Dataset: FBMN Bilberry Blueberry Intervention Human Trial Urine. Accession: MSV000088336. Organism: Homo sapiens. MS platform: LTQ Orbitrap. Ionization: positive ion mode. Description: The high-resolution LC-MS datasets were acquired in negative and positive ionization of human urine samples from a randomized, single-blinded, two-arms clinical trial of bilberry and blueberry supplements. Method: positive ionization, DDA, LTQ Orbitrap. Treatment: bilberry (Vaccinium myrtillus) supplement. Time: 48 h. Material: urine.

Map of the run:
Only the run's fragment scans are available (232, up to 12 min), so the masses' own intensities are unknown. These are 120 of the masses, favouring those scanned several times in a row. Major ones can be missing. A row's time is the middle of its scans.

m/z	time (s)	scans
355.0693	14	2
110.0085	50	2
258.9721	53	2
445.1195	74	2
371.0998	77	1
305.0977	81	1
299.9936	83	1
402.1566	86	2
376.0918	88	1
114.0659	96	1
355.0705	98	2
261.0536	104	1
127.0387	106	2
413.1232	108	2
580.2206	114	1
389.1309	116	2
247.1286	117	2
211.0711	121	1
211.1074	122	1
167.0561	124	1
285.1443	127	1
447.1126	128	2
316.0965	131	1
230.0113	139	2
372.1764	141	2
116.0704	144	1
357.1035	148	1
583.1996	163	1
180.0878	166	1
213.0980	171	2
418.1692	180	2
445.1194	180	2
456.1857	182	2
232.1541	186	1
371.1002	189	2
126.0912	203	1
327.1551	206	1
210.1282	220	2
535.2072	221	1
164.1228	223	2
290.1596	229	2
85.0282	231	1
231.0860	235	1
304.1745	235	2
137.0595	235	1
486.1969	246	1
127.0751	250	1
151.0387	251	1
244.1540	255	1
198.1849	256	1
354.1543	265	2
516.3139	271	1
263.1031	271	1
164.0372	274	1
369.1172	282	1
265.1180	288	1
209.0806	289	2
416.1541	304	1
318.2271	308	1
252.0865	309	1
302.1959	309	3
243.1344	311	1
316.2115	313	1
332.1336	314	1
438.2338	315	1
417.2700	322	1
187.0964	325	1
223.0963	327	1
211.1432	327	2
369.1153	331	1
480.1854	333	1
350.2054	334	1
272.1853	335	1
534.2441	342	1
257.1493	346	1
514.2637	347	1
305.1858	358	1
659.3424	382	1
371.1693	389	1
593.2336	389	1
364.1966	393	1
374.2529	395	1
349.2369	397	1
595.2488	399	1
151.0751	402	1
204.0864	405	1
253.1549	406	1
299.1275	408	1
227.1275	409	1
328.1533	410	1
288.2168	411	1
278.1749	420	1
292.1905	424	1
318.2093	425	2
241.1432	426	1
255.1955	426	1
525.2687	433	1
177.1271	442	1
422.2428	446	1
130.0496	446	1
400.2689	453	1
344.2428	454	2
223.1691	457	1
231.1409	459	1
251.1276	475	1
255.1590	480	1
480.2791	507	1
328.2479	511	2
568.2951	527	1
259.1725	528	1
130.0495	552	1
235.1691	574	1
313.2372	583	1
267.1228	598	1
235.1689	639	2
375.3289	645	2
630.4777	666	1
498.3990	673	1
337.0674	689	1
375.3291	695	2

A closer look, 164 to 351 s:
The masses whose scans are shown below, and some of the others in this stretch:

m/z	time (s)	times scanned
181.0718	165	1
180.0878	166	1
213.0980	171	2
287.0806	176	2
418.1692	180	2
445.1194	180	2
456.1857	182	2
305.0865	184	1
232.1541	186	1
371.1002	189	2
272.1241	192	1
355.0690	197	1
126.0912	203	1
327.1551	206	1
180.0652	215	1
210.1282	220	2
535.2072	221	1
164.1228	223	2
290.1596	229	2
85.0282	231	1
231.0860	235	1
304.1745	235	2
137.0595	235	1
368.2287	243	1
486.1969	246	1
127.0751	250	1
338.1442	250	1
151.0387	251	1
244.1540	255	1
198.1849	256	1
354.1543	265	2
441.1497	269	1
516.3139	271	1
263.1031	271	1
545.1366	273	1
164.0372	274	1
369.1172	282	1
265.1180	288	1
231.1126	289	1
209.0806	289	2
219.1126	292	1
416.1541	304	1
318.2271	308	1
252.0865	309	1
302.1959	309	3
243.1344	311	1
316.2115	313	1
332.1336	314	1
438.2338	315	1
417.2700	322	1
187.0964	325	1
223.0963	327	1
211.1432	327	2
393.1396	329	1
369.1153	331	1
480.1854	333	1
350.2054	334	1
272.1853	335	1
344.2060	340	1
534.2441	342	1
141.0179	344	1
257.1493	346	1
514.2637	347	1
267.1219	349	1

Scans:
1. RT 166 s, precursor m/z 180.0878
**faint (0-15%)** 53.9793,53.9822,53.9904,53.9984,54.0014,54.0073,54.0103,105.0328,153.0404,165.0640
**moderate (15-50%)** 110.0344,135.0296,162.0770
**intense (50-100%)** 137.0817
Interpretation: Likely formula C7H9N5O ([M+H]+, ion C7H10N5O+).
Chance of each structure for C7H9N5O [M+H]+: CN(C)c1nc2nc[nH]c2c(=O)[nH]1, p=16% | none of these, p=84%
Peak formulas, by exact mass: 110.0344: C4H4N3O+ | 135.0296: C5H3N4O+ | 137.0817: C6H9N4+ | 162.0770: C7H8N5+

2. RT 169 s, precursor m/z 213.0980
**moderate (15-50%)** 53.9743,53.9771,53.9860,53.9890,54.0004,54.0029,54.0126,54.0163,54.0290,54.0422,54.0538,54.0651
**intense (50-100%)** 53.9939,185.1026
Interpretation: Neutral losses: CO to 185.1026.

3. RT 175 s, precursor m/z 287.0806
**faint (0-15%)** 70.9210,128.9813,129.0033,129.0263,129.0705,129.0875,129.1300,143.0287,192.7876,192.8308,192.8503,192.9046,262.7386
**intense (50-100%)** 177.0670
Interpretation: Tentative formulas, best first: C9H21O6P2+ 0.09.

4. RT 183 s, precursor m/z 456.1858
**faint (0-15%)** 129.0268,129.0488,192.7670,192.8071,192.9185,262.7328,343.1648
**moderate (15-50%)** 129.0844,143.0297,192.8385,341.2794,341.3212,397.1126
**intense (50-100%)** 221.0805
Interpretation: Neutral losses: C3H9N to 397.1126.

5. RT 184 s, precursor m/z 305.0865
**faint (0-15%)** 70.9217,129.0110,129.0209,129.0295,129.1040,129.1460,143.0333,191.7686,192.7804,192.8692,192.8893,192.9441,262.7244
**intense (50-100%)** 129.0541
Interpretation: Best ion formula, uncertain: C12H17O9+.
Peak formulas, by exact mass: 129.0541: C6H9O3+

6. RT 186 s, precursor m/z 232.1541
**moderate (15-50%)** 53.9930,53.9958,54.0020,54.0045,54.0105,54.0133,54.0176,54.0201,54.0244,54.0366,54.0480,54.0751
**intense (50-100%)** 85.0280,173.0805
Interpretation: Ion formula C11H22NO4+; adduct and structure open. Some main peaks are unassigned, so the spectrum may be mixed.

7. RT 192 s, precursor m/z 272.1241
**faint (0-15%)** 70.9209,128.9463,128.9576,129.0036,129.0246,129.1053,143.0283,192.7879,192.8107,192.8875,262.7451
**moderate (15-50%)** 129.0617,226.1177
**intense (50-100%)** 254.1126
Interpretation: Likely formula C11H17N3O5 ([M+H]+, ion C11H18N3O5+).
Peak formulas, by exact mass: 226.1177: C10H16N3O3+ | 254.1126: C11H16N3O4+

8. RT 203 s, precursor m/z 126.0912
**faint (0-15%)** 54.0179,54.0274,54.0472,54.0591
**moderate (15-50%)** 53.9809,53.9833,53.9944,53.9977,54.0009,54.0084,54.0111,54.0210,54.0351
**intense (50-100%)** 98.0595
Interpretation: Likely formula C7H11NO ([M+H]+, ion C7H12NO+). Some main peaks are unassigned, so the spectrum may be mixed.

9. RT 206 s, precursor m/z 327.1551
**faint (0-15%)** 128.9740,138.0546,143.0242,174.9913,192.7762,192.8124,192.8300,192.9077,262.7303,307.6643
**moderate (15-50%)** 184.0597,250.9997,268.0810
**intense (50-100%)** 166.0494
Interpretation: Ion formula C15H23N2O6+; adduct and structure open.
Peak formulas, by exact mass: 138.0546: C7H8NO2+ | 166.0494: C8H8NO3+ | 184.0597: C8H10NO4+ | 268.0810: C12H14NO6+

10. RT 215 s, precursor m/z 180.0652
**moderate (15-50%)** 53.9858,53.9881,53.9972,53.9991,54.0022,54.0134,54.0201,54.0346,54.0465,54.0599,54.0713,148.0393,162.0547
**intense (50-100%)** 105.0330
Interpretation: Ion formula C9H10NO3+; adduct and structure open. A better scan would help confirm this. Some main peaks are unassigned, so the spectrum may be mixed.

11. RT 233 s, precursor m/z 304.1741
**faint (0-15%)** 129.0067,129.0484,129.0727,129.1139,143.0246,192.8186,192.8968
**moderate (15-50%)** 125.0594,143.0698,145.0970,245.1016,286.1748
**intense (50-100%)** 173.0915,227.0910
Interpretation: Best ion formula, uncertain: C14H26NO6+. A better scan would help confirm this.
Peak formulas, by exact mass: 125.0594: C7H9O2+ | 143.0698: C7H11O3+ | 227.0910: C11H15O5+ | 245.1016: C11H17O6+

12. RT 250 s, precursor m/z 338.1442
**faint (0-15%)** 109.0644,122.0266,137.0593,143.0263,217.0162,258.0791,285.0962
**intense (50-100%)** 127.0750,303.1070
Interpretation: Likely formula C13H20O9 ([M+NH4]+, ion C13H24NO9+).
Peak formulas, by exact mass: 127.0750: C7H11O2+ | 137.0593: C8H9O2+ | 285.0962: C13H17O7+ | 303.1070: C13H19O8+

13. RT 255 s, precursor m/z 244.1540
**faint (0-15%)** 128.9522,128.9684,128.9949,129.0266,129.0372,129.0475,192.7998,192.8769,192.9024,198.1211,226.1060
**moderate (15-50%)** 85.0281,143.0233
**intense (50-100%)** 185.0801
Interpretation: Ion formula C12H22NO4+; adduct and structure open.
Peak formulas, by exact mass: 85.0281: C4H5O2+ | 185.0801: C9H13O4+

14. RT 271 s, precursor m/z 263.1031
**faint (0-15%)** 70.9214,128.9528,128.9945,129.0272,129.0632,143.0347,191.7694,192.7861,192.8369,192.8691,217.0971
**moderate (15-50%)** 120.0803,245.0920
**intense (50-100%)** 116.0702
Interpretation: Likely formula C13H14N2O4 ([M+H]+, ion C13H15N2O4+). A better scan would help confirm this.
Peak formulas, by exact mass: 116.0702: C5H10NO2+ | 120.0803: C8H10N+ | 217.0971: C12H13N2O2+ | 245.0920: C13H13N2O3+

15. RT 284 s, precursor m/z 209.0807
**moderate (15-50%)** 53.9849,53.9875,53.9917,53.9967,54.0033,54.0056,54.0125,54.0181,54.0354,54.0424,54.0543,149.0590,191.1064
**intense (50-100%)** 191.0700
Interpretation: Ion formula C11H13O4+; adduct and structure open. A better scan would help confirm this. Some main peaks are unassigned, so the spectrum may be mixed.

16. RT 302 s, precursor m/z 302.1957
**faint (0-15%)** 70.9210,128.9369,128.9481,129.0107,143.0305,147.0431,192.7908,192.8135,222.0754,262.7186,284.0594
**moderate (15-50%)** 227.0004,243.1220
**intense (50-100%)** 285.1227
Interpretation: Ion formula C15H28NO5+; adduct and structure open. A better scan would help confirm this. Some main peaks are unassigned, so the spectrum may be mixed.

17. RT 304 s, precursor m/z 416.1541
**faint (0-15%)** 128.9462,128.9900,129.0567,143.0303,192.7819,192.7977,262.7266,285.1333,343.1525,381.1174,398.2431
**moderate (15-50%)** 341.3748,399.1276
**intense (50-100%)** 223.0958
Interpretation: Best ion formula, uncertain: C18H26NO10+.
Peak formulas, by exact mass: 223.0958: C12H15O4+ | 285.1333: C14H21O6+ | 381.1174: C18H21O9+ | 399.1276: C18H23O10+

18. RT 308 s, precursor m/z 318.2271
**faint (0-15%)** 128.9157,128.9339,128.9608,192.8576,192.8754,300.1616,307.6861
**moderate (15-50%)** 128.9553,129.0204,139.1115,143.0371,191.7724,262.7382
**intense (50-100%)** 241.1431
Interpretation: Best ion formula, uncertain: C16H32NO5+.

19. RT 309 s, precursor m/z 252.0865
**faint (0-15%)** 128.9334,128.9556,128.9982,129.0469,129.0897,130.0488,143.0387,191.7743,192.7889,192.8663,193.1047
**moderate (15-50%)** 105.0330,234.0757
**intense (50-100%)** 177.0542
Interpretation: Neutral losses: H2O to 234.0757, C2H5NO2 to 177.0542. Tentative formulas, best first: C12H14NO5+ 0.89. The first would be C12H13NO5 as [M+H]+. Assuming C12H14NO5+: peaks explained: 234.0757 C12H12NO4+, 177.0542 C10H9O3+, 130.0488 C5H8NO3+, 105.0330 C7H5O+.

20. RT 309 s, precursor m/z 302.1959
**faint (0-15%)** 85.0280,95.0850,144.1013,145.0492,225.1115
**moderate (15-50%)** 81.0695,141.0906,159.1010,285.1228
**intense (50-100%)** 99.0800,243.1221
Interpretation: Ion formula C15H28NO5+; adduct and structure open.
Peak formulas, by exact mass: 81.0695: C6H9+ | 99.0800: C6H11O+ | 141.0906: C8H13O2+ | 144.1013: C7H14NO2+ | 145.0492: C6H9O4+ | 159.1010: C8H15O3+ | 243.1221: C12H19O5+

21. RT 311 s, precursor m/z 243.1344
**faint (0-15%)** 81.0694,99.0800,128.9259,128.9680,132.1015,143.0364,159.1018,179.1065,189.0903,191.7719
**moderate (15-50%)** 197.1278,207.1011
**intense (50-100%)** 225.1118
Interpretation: Likely formula C11H18N2O4 ([M+H]+, ion C11H19N2O4+). Some main peaks are unassigned, so the spectrum may be mixed.

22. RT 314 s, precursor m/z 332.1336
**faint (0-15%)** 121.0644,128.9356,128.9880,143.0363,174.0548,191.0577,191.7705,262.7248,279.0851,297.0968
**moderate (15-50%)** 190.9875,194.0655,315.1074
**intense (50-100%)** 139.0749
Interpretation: Ion formula C14H22NO8+; adduct and structure open.
Peak formulas, by exact mass: 121.0644: C8H9O+ | 139.0749: C8H11O2+ | 174.0548: C10H8NO2+ | 194.0655: C6H12NO6+ | 279.0851: C14H15O6+ | 297.0968: C14H17O7+ | 315.1074: C14H19O8+

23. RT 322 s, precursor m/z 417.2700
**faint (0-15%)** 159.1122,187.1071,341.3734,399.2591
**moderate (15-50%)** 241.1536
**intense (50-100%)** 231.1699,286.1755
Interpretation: Likely formula C19H36N4O6 ([M+H]+, ion C19H37N4O6+).
Chance of each structure for C19H36N4O6 [M+H]+: CC(C)CC(NC(=O)C(NC(=O)C(NC(=O)C(N)CO)C(C)C)C(C)C)C(=O)O (in silico), p=13% | CCC(C)C(NC(=O)C(NC(=O)C(NC(=O)C(N)CO)C(C)C)C(C)C)C(=O)O (in silico), p=7% | none of these, p=80%
Peak formulas, by exact mass: 159.1122: C7H15N2O2+ | 187.1071: C8H15N2O3+ | 231.1699: C11H23N2O3+ | 241.1536: C12H21N2O3+ | 286.1755: C13H24N3O4+ | 399.2591: C19H35N4O5+

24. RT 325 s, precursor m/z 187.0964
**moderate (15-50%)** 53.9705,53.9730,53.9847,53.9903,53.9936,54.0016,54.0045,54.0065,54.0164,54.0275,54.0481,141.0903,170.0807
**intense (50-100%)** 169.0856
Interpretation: Likely formula C9H14O4 ([M+H]+, ion C9H15O4+). Some main peaks are unassigned, so the spectrum may be mixed.

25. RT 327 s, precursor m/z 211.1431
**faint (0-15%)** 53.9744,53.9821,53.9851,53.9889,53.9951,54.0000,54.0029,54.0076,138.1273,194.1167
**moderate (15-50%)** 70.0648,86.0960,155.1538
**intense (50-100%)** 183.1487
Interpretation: [M+H]+ of C11H18N2O2; a weak lead is Cyclo(proline-leucine), CC(C)CC1NC(=O)C2CCCN2C1=O or something close to it. A better scan would help confirm this.
Peak formulas, by exact mass: 70.0648: C4H8N+ | 86.0960: C5H12N+ | 138.1273: C9H16N+ | 155.1538: C9H19N2+ | 183.1487: C10H19N2O+ | 194.1167: C11H16NO2+

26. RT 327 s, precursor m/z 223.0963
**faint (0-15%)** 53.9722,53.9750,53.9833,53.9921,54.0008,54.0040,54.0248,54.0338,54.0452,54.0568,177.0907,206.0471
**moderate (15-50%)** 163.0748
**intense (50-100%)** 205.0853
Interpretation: Likely formula C12H14O4 ([M+H]+, ion C12H15O4+).
Chance of each structure for C12H14O4 [M+H]+: dimecrotic acid, COc1ccc(C(C)=CC(=O)O)c(OC)c1, p=9% | 7,8-dihydroxy-3,5,7-trimethyl-8H-isochromen-6-one, CC1=CC2=C(C)C(=O)C(C)(O)C(O)C2=CO1, p=6% | none of these, p=85%
Peak formulas, by exact mass: 163.0748: C10H11O2+ | 177.0907: C11H13O2+ | 205.0853: C12H13O3+

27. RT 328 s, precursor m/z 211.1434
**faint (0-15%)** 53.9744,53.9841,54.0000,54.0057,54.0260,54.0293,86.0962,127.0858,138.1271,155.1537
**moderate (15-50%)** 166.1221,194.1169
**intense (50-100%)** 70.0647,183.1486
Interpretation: [M+H]+ of C11H18N2O2; a weak lead is Cyclo(proline-leucine), CC(C)CC1NC(=O)C2CCCN2C1=O or something close to it.
Peak formulas, by exact mass: 70.0647: C4H8N+ | 86.0962: C5H12N+ | 127.0858: C6H11N2O+ | 138.1271: C9H16N+ | 155.1537: C9H19N2+ | 166.1221: C10H16NO+ | 183.1486: C10H19N2O+ | 194.1169: C11H16NO2+

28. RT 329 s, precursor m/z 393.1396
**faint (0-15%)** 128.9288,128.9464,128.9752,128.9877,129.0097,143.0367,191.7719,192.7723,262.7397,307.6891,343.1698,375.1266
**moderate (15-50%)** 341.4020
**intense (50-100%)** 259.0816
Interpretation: Best ion formula, uncertain: C17H21N4O7+.
Chance of each structure for C17H20N4O7 [M+H]+: Riboflavol, Cc1cc2nc3c(=O)n(O)c(=O)nc-3n(CC(O)C(O)C(O)CO)c2cc1C, p=23% | Cc1cc2nc3c(=O)[nH]c(=O)nc-3n(CC(O)C(O)C(O)CO)c2cc1CO, p=19% | none of these, p=58%
Peak formulas, by exact mass: 259.0816: C12H11N4O3+

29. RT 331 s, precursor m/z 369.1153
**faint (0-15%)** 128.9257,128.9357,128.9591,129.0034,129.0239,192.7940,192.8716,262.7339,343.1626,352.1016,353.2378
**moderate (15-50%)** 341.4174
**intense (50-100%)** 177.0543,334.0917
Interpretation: Best ion formula, uncertain: C15H22NaO9+. Some main peaks are unassigned, so the spectrum may be mixed.

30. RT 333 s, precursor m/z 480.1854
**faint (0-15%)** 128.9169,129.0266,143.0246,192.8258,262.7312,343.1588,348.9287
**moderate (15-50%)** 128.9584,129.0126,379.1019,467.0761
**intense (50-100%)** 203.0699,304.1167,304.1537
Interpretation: Neutral losses: C6H8O6 to 304.1537. Tentative formulas, best first: C23H30NO10+ 0.56. The first would be C23H26O10 as [M+NH4]+. Assuming C23H30NO10+: fragment formulas: 379.1019 C18H19O9+, 304.1537 C17H22NO4+, 304.1167 C16H18NO5+, 203.0699 C12H11O3+.

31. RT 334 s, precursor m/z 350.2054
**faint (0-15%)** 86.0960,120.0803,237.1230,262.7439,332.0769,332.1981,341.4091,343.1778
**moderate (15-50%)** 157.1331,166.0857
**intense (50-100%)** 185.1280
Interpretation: [M+H]+ of C18H27N3O4; a weak lead is Ala-Leu-Phe, CC(C)CC(NC(=O)C(C)N)C(=O)NC(Cc1ccccc1)C(=O)O or something close to it.
Chance of each structure for C18H27N3O4 [M+H]+: Ala-Leu-Phe, CC(C)CC(NC(=O)C(C)N)C(=O)NC(Cc1ccccc1)C(=O)O, p=28% | Ala-Ile-Phe, CCC(C)C(NC(=O)C(C)N)C(=O)NC(Cc1ccccc1)C(=O)O, p=7% | none of these, p=65%
Peak formulas, by exact mass: 86.0960: C5H12N+ | 120.0803: C8H10N+ | 157.1331: C8H17N2O+ | 166.0857: C9H12NO2+ | 185.1280: C9H17N2O2+ | 237.1230: C12H17N2O3+

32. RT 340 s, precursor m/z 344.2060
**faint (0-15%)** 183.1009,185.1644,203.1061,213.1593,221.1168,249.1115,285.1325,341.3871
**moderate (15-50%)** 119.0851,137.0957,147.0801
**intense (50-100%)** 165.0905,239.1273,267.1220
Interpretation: Ion formula C17H30NO6+; adduct and structure open.
Peak formulas, by exact mass: 119.0851: C9H11+ | 137.0957: C9H13O+ | 147.0801: C10H11O+ | 165.0905: C10H13O2+ | 183.1009: C10H15O3+ | 239.1273: C13H19O4+ | 249.1115: C14H17O4+ | 267.1220: C14H19O5+ | 285.1325: C14H21O6+

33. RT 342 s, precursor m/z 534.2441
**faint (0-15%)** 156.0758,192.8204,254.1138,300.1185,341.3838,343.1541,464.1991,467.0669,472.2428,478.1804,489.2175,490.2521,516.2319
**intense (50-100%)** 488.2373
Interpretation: Neutral losses: H2O to 516.2319, CH2O2 to 488.2373. Tentative formulas, best first: C26H36N3O9+ 0.86. The first would be C26H35N3O9 as [M+H]+. Assuming C26H36N3O9+: assigned product ions: 516.2319 C26H34N3O8+, 490.2521 C25H36N3O7+, 488.2373 C25H34N3O7+, 478.1804 C22H28N3O9+, 472.2428 C25H34N3O6+, 343.1541 C20H23O5+, 300.1185 C12H18N3O6+, 254.1138 C11H16N3O4+, 156.0758 C6H10N3O2+.

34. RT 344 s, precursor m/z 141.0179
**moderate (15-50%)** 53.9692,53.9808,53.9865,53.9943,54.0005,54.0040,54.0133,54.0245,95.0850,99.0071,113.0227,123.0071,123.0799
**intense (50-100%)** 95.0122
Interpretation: Ion formula C6H5O4+; adduct and structure open. Some main peaks are unassigned, so the spectrum may be mixed.

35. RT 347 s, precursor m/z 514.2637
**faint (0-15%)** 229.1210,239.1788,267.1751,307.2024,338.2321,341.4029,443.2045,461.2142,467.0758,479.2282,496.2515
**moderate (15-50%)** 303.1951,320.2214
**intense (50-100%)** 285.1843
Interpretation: Ion formula C25H40NO10+; adduct and structure open.
Peak formulas, by exact mass: 239.1788: C18H23+ | 285.1843: C19H25O2+ | 303.1951: C19H27O3+ | 320.2214: C19H30NO3+ | 338.2321: C19H32NO4+ | 443.2045: C25H31O7+ | 461.2142: C25H33O8+ | 479.2282: C25H35O9+ | 496.2515: C25H38NO9+

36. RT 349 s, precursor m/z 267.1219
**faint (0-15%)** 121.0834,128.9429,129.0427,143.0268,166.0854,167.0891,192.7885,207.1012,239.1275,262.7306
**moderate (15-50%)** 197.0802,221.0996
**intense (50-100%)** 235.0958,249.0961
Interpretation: Best ion formula, uncertain: C14H19O5+. A better scan would help confirm this.
Chance of each structure for C14H18O5 [M+H]+: COC1=C(OC)C(=O)C(CCC(C)C=O)=C(C)C1=O, p=15% | none of these, p=85%
Peak formulas, by exact mass: 197.0802: C10H13O4+ | 207.1012: C12H15O3+ | 235.0958: C13H15O4+ | 239.1275: C13H19O4+

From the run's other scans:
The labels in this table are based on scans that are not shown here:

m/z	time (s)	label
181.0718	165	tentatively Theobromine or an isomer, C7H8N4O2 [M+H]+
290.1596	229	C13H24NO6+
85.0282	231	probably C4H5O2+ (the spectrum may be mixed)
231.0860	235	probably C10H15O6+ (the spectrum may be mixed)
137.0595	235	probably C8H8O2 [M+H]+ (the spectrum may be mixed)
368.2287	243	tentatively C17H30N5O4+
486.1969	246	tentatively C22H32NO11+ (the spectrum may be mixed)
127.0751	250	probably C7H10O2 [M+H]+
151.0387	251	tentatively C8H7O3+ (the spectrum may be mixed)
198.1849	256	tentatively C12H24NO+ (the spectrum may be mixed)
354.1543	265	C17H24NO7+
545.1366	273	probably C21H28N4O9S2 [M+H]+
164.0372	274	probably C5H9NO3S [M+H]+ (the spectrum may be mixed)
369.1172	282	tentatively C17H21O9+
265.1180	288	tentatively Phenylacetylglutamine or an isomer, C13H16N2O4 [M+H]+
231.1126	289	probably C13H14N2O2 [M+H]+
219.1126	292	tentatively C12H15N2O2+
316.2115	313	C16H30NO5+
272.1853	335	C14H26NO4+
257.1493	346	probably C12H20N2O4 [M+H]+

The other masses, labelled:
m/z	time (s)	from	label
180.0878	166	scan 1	probably C7H9N5O [M+H]+
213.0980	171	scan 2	no label
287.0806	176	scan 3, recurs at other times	no label (perhaps background, or a peak's tail)
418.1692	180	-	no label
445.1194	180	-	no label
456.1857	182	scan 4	no label
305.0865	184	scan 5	tentatively C12H17O9+
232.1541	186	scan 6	probably C11H22NO4+ (the spectrum may be mixed)
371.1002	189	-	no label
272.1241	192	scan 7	probably C11H17N3O5 [M+H]+
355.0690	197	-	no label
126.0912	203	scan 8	probably C7H11NO [M+H]+ (the spectrum may be mixed)
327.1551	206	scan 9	C15H23N2O6+
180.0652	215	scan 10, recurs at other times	probably C9H10NO3+ (the spectrum may be mixed) (perhaps background, or a peak's tail)
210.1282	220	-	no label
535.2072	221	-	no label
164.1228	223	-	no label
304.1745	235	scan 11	tentatively C14H26NO6+
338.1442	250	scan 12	probably C13H20O9 [M+NH4]+
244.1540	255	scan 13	C12H22NO4+
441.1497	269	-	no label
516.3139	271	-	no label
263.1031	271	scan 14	probably C13H14N2O4 [M+H]+
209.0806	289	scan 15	probably C11H13O4+ (the spectrum may be mixed)
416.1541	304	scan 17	tentatively C18H26NO10+
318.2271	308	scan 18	tentatively C16H32NO5+
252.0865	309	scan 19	no label
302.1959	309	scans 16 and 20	probably C15H28NO5+ (the spectrum may be mixed)
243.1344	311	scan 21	probably C11H18N2O4 [M+H]+ (the spectrum may be mixed)
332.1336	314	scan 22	C14H22NO8+
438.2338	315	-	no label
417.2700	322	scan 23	probably C19H36N4O6 [M+H]+
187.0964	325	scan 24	probably C9H14O4 [M+H]+ (the spectrum may be mixed)
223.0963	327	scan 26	probably C12H14O4 [M+H]+
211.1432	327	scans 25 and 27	tentatively Cyclo(proline-leucine) or an isomer, C11H18N2O2 [M+H]+
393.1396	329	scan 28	tentatively C17H21N4O7+
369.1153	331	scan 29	tentatively C15H22NaO9+ (the spectrum may be mixed)
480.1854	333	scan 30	no label
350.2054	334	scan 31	tentatively Ala-Leu-Phe or an isomer, C18H27N3O4 [M+H]+
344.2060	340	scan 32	C17H30NO6+
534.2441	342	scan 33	no label
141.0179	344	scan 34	probably C6H5O4+ (the spectrum may be mixed)
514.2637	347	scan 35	C25H40NO10+
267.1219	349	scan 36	tentatively C14H19O5+